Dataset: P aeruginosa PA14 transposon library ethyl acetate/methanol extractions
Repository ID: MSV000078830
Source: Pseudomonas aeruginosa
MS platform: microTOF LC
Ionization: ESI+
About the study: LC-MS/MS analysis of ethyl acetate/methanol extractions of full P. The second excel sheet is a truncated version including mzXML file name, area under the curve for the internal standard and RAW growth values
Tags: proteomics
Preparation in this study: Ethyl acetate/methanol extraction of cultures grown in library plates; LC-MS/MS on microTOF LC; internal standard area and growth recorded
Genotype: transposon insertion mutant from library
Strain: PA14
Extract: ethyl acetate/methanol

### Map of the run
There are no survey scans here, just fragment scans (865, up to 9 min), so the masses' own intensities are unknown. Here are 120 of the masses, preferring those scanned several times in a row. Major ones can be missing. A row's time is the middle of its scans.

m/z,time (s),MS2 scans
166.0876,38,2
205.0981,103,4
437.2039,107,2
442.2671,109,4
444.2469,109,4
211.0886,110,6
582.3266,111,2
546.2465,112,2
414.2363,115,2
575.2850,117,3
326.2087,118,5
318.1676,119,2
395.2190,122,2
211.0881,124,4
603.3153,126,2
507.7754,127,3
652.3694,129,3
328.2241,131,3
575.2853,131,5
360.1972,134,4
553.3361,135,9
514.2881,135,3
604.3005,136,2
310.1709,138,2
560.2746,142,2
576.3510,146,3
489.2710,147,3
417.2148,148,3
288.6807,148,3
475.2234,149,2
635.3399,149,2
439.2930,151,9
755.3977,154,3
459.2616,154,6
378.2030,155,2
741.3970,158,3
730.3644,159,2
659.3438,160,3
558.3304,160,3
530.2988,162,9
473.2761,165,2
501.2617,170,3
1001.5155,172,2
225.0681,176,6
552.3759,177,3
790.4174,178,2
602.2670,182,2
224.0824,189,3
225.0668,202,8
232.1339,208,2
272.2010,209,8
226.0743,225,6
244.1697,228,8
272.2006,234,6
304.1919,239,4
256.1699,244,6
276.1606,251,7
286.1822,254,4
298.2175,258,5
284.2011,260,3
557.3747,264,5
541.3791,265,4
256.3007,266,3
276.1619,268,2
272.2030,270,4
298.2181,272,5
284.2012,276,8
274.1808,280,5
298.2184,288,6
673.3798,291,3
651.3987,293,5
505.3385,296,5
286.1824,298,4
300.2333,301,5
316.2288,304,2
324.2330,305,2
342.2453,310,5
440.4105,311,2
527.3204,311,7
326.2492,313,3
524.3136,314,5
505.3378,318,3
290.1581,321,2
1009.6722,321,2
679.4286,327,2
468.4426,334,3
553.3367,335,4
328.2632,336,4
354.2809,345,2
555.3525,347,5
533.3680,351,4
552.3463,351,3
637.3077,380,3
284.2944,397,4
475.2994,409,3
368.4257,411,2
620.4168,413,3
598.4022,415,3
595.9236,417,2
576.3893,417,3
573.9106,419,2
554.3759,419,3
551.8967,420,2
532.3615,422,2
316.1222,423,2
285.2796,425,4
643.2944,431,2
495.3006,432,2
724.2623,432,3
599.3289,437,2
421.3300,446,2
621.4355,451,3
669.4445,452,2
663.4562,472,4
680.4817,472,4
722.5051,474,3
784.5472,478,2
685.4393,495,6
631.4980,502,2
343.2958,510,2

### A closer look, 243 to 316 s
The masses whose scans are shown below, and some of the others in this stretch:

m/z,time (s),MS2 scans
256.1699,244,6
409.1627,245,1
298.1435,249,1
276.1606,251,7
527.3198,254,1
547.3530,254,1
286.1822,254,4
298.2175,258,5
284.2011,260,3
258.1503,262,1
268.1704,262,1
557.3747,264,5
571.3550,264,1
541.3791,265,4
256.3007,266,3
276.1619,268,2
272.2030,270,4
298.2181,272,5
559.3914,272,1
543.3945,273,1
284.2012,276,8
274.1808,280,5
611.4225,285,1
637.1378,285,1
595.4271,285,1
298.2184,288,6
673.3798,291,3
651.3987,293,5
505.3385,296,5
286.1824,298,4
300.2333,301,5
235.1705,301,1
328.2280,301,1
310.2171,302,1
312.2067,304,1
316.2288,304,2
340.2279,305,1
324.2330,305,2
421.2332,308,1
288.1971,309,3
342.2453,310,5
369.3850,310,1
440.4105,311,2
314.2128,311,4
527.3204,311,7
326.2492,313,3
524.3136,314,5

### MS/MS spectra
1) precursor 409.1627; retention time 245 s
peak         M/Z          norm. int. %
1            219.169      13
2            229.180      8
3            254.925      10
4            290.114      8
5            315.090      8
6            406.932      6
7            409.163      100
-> Tentative composition C22H26NaO6+. Another ion of the same compound would help confirm this.

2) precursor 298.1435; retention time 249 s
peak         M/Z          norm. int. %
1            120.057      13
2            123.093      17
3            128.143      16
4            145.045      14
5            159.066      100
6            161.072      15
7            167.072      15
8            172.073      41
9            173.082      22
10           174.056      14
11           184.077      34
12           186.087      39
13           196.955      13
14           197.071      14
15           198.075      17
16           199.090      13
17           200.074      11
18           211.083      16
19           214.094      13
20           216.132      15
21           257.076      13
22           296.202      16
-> Low-mass fragments fit 128.143 C8H18N+. No confident formula. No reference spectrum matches.

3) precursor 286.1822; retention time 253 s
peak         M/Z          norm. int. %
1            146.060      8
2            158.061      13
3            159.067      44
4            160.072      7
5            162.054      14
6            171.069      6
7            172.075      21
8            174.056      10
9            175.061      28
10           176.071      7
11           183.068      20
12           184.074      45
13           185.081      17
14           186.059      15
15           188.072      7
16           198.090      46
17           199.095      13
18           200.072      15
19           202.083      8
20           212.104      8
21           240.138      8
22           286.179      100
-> Neutral losses: C2H6O to 240.138. No confident formula. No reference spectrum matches.

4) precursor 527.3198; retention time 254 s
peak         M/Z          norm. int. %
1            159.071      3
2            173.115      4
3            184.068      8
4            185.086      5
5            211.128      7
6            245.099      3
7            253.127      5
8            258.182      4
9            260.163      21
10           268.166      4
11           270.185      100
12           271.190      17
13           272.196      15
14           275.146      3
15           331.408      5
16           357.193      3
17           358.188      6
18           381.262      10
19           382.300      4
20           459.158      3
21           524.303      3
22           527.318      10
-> Tentative composition C26H48NaO9+. This scan alone may not settle the call.

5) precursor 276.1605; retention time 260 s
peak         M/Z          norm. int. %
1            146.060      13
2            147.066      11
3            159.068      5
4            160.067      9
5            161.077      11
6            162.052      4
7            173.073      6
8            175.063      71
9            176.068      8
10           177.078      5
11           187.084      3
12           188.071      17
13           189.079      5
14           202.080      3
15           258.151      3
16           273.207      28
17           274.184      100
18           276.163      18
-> Ion C16H22NO3+, likely [M+H]+ of C16H21NO3; structure open. Some main peaks are unassigned, so the spectrum may be mixed.

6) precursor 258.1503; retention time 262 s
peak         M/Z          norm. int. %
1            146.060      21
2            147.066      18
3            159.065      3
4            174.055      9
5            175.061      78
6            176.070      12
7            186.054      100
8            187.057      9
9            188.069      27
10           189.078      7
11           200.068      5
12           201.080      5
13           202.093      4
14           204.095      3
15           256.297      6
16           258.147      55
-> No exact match. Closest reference: 2-(2-Heptenyl)-3-methyl-4-quinolinol, CCCCC=CCc1[nH]c2ccccc2c(=O)c1C ([M+H]+ 256.1696), shifted by +1.9793 (+O -CH2). So [M+H]+ of C16H19NO2. Treat the relationship as a lead only.
Peaks: 146.060 C9H8NO+; 174.055 C10H8NO2+; 175.061 C10H9NO2+•; 176.070 C10H10NO2+; 186.054 C11H8NO2+; 188.069 C11H10NO2+; 258.147 precursor

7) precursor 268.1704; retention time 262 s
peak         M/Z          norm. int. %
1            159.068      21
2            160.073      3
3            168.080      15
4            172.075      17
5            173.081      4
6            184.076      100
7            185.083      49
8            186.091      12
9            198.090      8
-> C18H22NO+ fits the precursor's mass; [M+H]+ of C18H21NO. Structure not assigned.
Peaks: 159.068 C10H9NO+•; 168.080 C12H10N+; 172.075 C11H10NO+; 184.076 C12H10NO+; 185.083 C12H11NO+•; 186.091 C12H12NO+; 198.090 C13H12NO+

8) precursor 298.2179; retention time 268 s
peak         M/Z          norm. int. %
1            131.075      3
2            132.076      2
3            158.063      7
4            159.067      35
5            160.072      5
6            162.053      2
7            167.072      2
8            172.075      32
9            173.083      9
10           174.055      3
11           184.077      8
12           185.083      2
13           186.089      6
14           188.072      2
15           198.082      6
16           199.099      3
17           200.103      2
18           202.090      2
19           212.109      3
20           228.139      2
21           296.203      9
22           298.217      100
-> Ion C20H28NO+, likely [M+H]+ of C20H27NO; structure open. This scan alone may not settle the call. Confidence 0.75.
Peaks: 159.067 C10H9NO+•; 172.075 C11H10NO+; 173.083 C11H11NO+•; 228.139 C15H18NO+; 298.217 precursor

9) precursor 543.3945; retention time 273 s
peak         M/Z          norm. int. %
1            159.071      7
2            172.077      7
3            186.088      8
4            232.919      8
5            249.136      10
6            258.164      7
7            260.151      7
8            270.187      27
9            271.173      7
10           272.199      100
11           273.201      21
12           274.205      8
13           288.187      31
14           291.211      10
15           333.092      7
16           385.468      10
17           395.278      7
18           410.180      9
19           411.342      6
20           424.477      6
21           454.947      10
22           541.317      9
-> Tentative composition C36H51N2O2+. This scan alone may not settle the call. Confidence 0.81.
Peaks: 272.199 C18H26NO+; 288.187 C22H24+•; 291.211 C22H27+

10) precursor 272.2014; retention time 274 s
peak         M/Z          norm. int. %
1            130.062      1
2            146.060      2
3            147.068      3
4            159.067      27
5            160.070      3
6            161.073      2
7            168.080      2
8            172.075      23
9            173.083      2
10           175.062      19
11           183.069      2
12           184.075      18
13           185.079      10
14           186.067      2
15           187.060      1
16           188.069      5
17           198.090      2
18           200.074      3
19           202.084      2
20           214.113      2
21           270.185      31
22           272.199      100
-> Tentative formulas, best first: C18H26NO+ 0.45. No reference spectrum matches.

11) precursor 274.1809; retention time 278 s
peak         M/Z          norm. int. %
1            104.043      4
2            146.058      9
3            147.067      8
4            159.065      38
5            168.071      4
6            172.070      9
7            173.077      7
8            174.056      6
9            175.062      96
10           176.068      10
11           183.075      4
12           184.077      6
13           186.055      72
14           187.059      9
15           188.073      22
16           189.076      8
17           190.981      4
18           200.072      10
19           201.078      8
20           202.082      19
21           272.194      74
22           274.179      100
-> Tentative composition C17H24NO2+. This scan alone may not settle the call. Some main peaks are unassigned, so the spectrum may be mixed.

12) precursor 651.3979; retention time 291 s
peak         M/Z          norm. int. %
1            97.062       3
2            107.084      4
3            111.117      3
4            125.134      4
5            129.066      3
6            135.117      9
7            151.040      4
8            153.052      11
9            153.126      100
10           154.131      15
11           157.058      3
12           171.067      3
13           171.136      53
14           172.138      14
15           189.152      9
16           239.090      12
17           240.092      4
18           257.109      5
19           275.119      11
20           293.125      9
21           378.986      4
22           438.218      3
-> Ion C32H59O13+, likely [M+H]+ of C32H58O13; structure open. This scan alone may not settle the call. Confidence 0.74.
Peaks: 135.117 C10H15+; 153.126 C10H17O+; 239.090 C12H15O5+
Chance of each structure for C32H58O13 [M+H]+: Rha-Rha-C10-C10, CCCCCCCC(CC(=O)O)OC(=O)CC(CCCCCCC)OC1OC(C)C(O)C(O)C1OC1OC(C)C(O)C(O)C1O: 25%; CCCCCCCC(CC(=O)O)OC(=O)CC(CCCCCCC)OC1OC(C)C(O)C(OC2OC(C)C(O)C(O)C2O)C1O: 25%; none of these: 50%

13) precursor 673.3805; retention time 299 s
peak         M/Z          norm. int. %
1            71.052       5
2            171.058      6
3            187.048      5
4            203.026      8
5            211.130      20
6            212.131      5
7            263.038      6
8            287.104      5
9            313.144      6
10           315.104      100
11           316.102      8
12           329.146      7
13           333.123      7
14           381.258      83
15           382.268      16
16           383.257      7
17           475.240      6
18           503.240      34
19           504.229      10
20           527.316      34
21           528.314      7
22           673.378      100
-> Appears at about the same time as scan 12, and the two masses fit one molecule, C32H58O13, as [M+H]+ there and [M+Na]+ here. [M+Na]+ of C32H58O13; a weak lead is Rha-Rha-C10-C10, CCCCCCCC(CC(=O)O)OC(=O)CC(CCCCCCC)OC1OC(C)C(O)C(O)C1OC1OC(C)C(O)C(O)C1O or something close to it. Confidence 0.61.
Peaks: 211.130 C10H20NaO3+; 313.144 C19H21O4+; 315.104 C12H20NaO8+; 381.258 C20H38NaO5+; 475.240 C19H39O13+; 527.316 C26H48NaO9+; 673.378 precursor

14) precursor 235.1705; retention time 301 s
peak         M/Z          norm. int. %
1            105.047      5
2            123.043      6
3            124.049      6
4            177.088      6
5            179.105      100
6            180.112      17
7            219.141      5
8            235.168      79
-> The ion is C15H23O2+. This scan alone may not settle the call. Some main peaks are unassigned, so the spectrum may be mixed.

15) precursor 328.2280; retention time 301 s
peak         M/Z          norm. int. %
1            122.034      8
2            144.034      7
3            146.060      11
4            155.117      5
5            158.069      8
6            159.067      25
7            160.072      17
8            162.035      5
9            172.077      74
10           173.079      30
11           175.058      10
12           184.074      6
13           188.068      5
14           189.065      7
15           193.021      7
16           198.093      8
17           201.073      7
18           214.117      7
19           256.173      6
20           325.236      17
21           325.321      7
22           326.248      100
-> Tentative composition C21H30NO2+. This scan alone may not settle the call. Some main peaks are unassigned, so the spectrum may be mixed.

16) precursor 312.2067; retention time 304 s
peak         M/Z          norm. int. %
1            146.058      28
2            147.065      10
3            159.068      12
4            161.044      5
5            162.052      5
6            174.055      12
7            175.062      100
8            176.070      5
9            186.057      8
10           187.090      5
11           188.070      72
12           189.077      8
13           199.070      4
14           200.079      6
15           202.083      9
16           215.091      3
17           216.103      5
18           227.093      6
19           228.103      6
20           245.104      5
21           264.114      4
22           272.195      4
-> Probably not a sample metabolite as such: calcium adduct ion, CaC13H33N2O2Na+. Confidence 0.59.

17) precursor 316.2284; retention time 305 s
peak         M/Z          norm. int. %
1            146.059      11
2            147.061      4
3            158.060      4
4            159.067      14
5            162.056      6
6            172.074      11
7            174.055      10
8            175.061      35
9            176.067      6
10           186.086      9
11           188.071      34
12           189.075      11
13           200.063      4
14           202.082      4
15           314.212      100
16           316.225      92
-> Ion C20H30NO2+, likely [M+H]+ of C20H29NO2; structure open.

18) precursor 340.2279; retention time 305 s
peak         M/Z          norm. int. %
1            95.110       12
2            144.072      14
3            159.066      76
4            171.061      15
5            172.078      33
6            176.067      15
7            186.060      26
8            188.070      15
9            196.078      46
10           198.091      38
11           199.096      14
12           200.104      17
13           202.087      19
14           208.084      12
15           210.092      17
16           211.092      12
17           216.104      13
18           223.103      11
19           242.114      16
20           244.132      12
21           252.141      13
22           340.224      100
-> Tentative composition C22H30NO2+. This scan alone may not settle the call. Some main peaks are unassigned, so the spectrum may be mixed.

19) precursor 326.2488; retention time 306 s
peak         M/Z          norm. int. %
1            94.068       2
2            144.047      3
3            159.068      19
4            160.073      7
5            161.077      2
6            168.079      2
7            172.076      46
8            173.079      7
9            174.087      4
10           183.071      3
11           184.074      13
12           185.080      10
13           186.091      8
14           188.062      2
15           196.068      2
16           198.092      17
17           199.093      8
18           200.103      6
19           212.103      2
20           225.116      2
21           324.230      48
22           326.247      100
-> The ion is C22H32NO+. This scan alone may not settle the call.

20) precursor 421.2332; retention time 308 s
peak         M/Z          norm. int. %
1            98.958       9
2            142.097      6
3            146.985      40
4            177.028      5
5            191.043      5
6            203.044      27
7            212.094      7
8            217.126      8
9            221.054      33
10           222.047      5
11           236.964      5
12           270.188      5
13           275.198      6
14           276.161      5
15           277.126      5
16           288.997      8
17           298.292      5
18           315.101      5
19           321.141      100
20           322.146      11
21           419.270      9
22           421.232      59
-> Ion C18H39NaO7P+, likely [M+Na]+ of C18H39O7P; structure open. Confidence 0.95. Class: Organic phosphoric acids and derivatives.
Peaks: 146.985 C4H4O4P+; 177.028 C4H11NaO4P+; 191.043 C5H13NaO4P+; 203.044 C6H13NaO4P+; 221.054 C6H15NaO5P+; 321.141 C12H27NaO6P+; 421.232 precursor
Chance of each structure for C18H39O7P [M+Na]+: Tri(butoxyethyl)phosphate, CCCCOCCOP(=O)(OCCOCCCC)OCCOCCCC: 16%; none of these: 84%

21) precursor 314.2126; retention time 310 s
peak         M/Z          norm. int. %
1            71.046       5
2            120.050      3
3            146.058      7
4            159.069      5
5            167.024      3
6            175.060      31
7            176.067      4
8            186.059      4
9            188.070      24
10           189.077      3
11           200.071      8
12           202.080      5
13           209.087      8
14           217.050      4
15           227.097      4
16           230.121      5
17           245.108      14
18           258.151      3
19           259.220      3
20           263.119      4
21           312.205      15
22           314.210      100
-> Tentative composition C20H28NO2+.

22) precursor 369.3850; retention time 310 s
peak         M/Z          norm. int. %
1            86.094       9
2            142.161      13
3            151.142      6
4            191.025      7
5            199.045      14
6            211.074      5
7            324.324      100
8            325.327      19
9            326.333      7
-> Likely Stearamidopropyl dimethylamine, CCCCCCCCCCCCCCCCCC(=O)NCCCN(C)C or a close isomer (C23H48N2O, [M+H]+). This scan alone may not settle the call. Confidence 0.75.
Peaks: 324.324 C21H42NO+

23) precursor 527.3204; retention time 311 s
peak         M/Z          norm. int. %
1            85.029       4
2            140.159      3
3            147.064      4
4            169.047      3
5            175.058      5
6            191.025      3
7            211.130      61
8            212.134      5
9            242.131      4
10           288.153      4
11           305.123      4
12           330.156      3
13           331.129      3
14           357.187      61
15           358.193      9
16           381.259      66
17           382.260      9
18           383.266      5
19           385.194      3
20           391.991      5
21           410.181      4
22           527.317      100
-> Likely Rha-C10-C10, CCCCCCCC(CC(=O)O)OC(=O)CC(CCCCCCC)OC1OC(C)C(O)C(O)C1O or a close isomer (C26H48O9, [M+Na]+). Confidence 0.77.
Peaks: 169.047 C6H10NaO4+; 175.058 C5H12NaO5+; 211.130 C10H20NaO3+; 305.123 C13H21O8+; 357.187 C16H30NaO7+; 381.259 C20H38NaO5+; 527.317 precursor

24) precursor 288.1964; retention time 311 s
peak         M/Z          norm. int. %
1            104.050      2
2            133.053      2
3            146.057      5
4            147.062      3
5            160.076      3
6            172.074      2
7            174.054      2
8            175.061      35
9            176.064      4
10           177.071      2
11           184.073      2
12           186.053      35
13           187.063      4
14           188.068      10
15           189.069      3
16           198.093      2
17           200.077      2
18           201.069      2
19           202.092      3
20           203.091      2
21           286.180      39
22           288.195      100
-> The ion is C18H26NO2+.

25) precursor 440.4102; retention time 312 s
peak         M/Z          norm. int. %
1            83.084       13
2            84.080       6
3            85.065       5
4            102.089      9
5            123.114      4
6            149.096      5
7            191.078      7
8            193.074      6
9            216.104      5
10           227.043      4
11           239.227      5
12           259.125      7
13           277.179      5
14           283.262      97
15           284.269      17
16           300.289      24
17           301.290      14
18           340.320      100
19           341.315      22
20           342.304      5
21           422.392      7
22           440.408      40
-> Tentative composition C27H54NO3+. This scan alone may not settle the call. Confidence 0.60.
Peaks: 84.080 C5H10N+; 85.065 C5H9O+; 149.096 C10H13O+; 283.262 C18H35O2+; 300.289 C18H38NO2+; 340.320 C21H42NO2+; 440.408 precursor
Chance of each structure for C27H53NO3 [M+H]+: CCCCCCCCCCCCCCCC(=O)OCCN1C(C)(C)CC(O)CC1(C)C (in silico): 12%; none of these: 88%

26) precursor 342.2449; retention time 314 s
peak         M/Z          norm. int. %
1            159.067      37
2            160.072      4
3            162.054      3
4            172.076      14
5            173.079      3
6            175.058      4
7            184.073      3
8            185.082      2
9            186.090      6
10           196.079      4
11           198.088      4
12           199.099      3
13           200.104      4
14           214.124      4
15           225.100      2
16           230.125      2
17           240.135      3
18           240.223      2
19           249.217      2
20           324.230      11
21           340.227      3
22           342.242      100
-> Tentative composition C22H32NO2+. This scan alone may not settle the call. Confidence 0.87.
Peaks: 159.067 C10H9NO+•; 162.054 C9H8NO2+; 186.090 C12H12NO+; 324.230 C22H30NO+; 342.242 precursor

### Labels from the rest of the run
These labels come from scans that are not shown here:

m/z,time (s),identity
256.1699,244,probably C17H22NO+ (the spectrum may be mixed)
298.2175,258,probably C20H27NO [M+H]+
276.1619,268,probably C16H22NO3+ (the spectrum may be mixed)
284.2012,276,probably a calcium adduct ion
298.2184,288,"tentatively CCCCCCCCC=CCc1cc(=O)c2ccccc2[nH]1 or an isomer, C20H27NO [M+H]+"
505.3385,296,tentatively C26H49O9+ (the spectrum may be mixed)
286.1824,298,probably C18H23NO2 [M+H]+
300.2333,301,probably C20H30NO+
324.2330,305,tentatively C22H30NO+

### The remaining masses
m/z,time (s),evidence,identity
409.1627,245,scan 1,tentatively C22H26NaO6+
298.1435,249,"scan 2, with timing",probably [M+Na]+ of the molecule that gives 276.1606 (C16H21NO3)
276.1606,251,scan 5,probably C16H21NO3 [M+H]+ (the spectrum may be mixed)
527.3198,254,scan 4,tentatively C26H48NaO9+
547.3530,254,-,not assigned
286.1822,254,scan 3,not assigned
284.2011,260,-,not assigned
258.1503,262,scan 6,probably C16H19NO2 [M+H]+
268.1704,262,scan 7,probably C18H21NO [M+H]+
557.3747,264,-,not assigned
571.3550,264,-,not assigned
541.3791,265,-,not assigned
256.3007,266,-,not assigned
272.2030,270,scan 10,not assigned
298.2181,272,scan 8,probably C20H27NO [M+H]+
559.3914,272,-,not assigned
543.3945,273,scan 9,tentatively C36H51N2O2+
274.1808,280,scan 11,tentatively C17H24NO2+ (the spectrum may be mixed)
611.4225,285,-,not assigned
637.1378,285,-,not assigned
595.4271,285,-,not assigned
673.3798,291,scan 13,"tentatively Rha-Rha-C10-C10 or an isomer, C32H58O13 [M+Na]+"
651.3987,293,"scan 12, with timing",probably [M+H]+ of the molecule that gives 673.3798 (tentatively Rha-Rha-C10-C10 or an isomer)
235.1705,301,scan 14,probably C15H23O2+ (the spectrum may be mixed)
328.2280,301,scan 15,tentatively C21H30NO2+ (the spectrum may be mixed)
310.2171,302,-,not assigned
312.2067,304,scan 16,probably a calcium adduct ion
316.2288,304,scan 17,probably C20H29NO2 [M+H]+
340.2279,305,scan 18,tentatively C22H30NO2+ (the spectrum may be mixed)
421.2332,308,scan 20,probably C18H39O7P [M+Na]+
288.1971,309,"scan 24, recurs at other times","probably C18H26NO2+ (perhaps background, or a peak's tail)"
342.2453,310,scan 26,tentatively C22H32NO2+
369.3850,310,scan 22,"likely Stearamidopropyl dimethylamine or an isomer, C23H48N2O [M+H]+, usually a lab contaminant"
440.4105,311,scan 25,tentatively C27H54NO3+
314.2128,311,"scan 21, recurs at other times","tentatively C20H28NO2+ (perhaps background, or a peak's tail)"
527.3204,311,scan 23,"likely Rha-C10-C10 or an isomer, C26H48O9 [M+Na]+"
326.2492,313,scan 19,probably C22H32NO+
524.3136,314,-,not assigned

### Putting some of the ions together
- At 251 s, 2 masses probably come from one molecule, C16H21NO3: 276.1606 [M+H]+ and 298.1435 [M+Na]+.
- At 291 s, 2 masses probably come from one molecule, tentatively Rha-Rha-C10-C10 or an isomer (C32H58O13): 673.3798 [M+Na]+ and 651.3987 [M+H]+.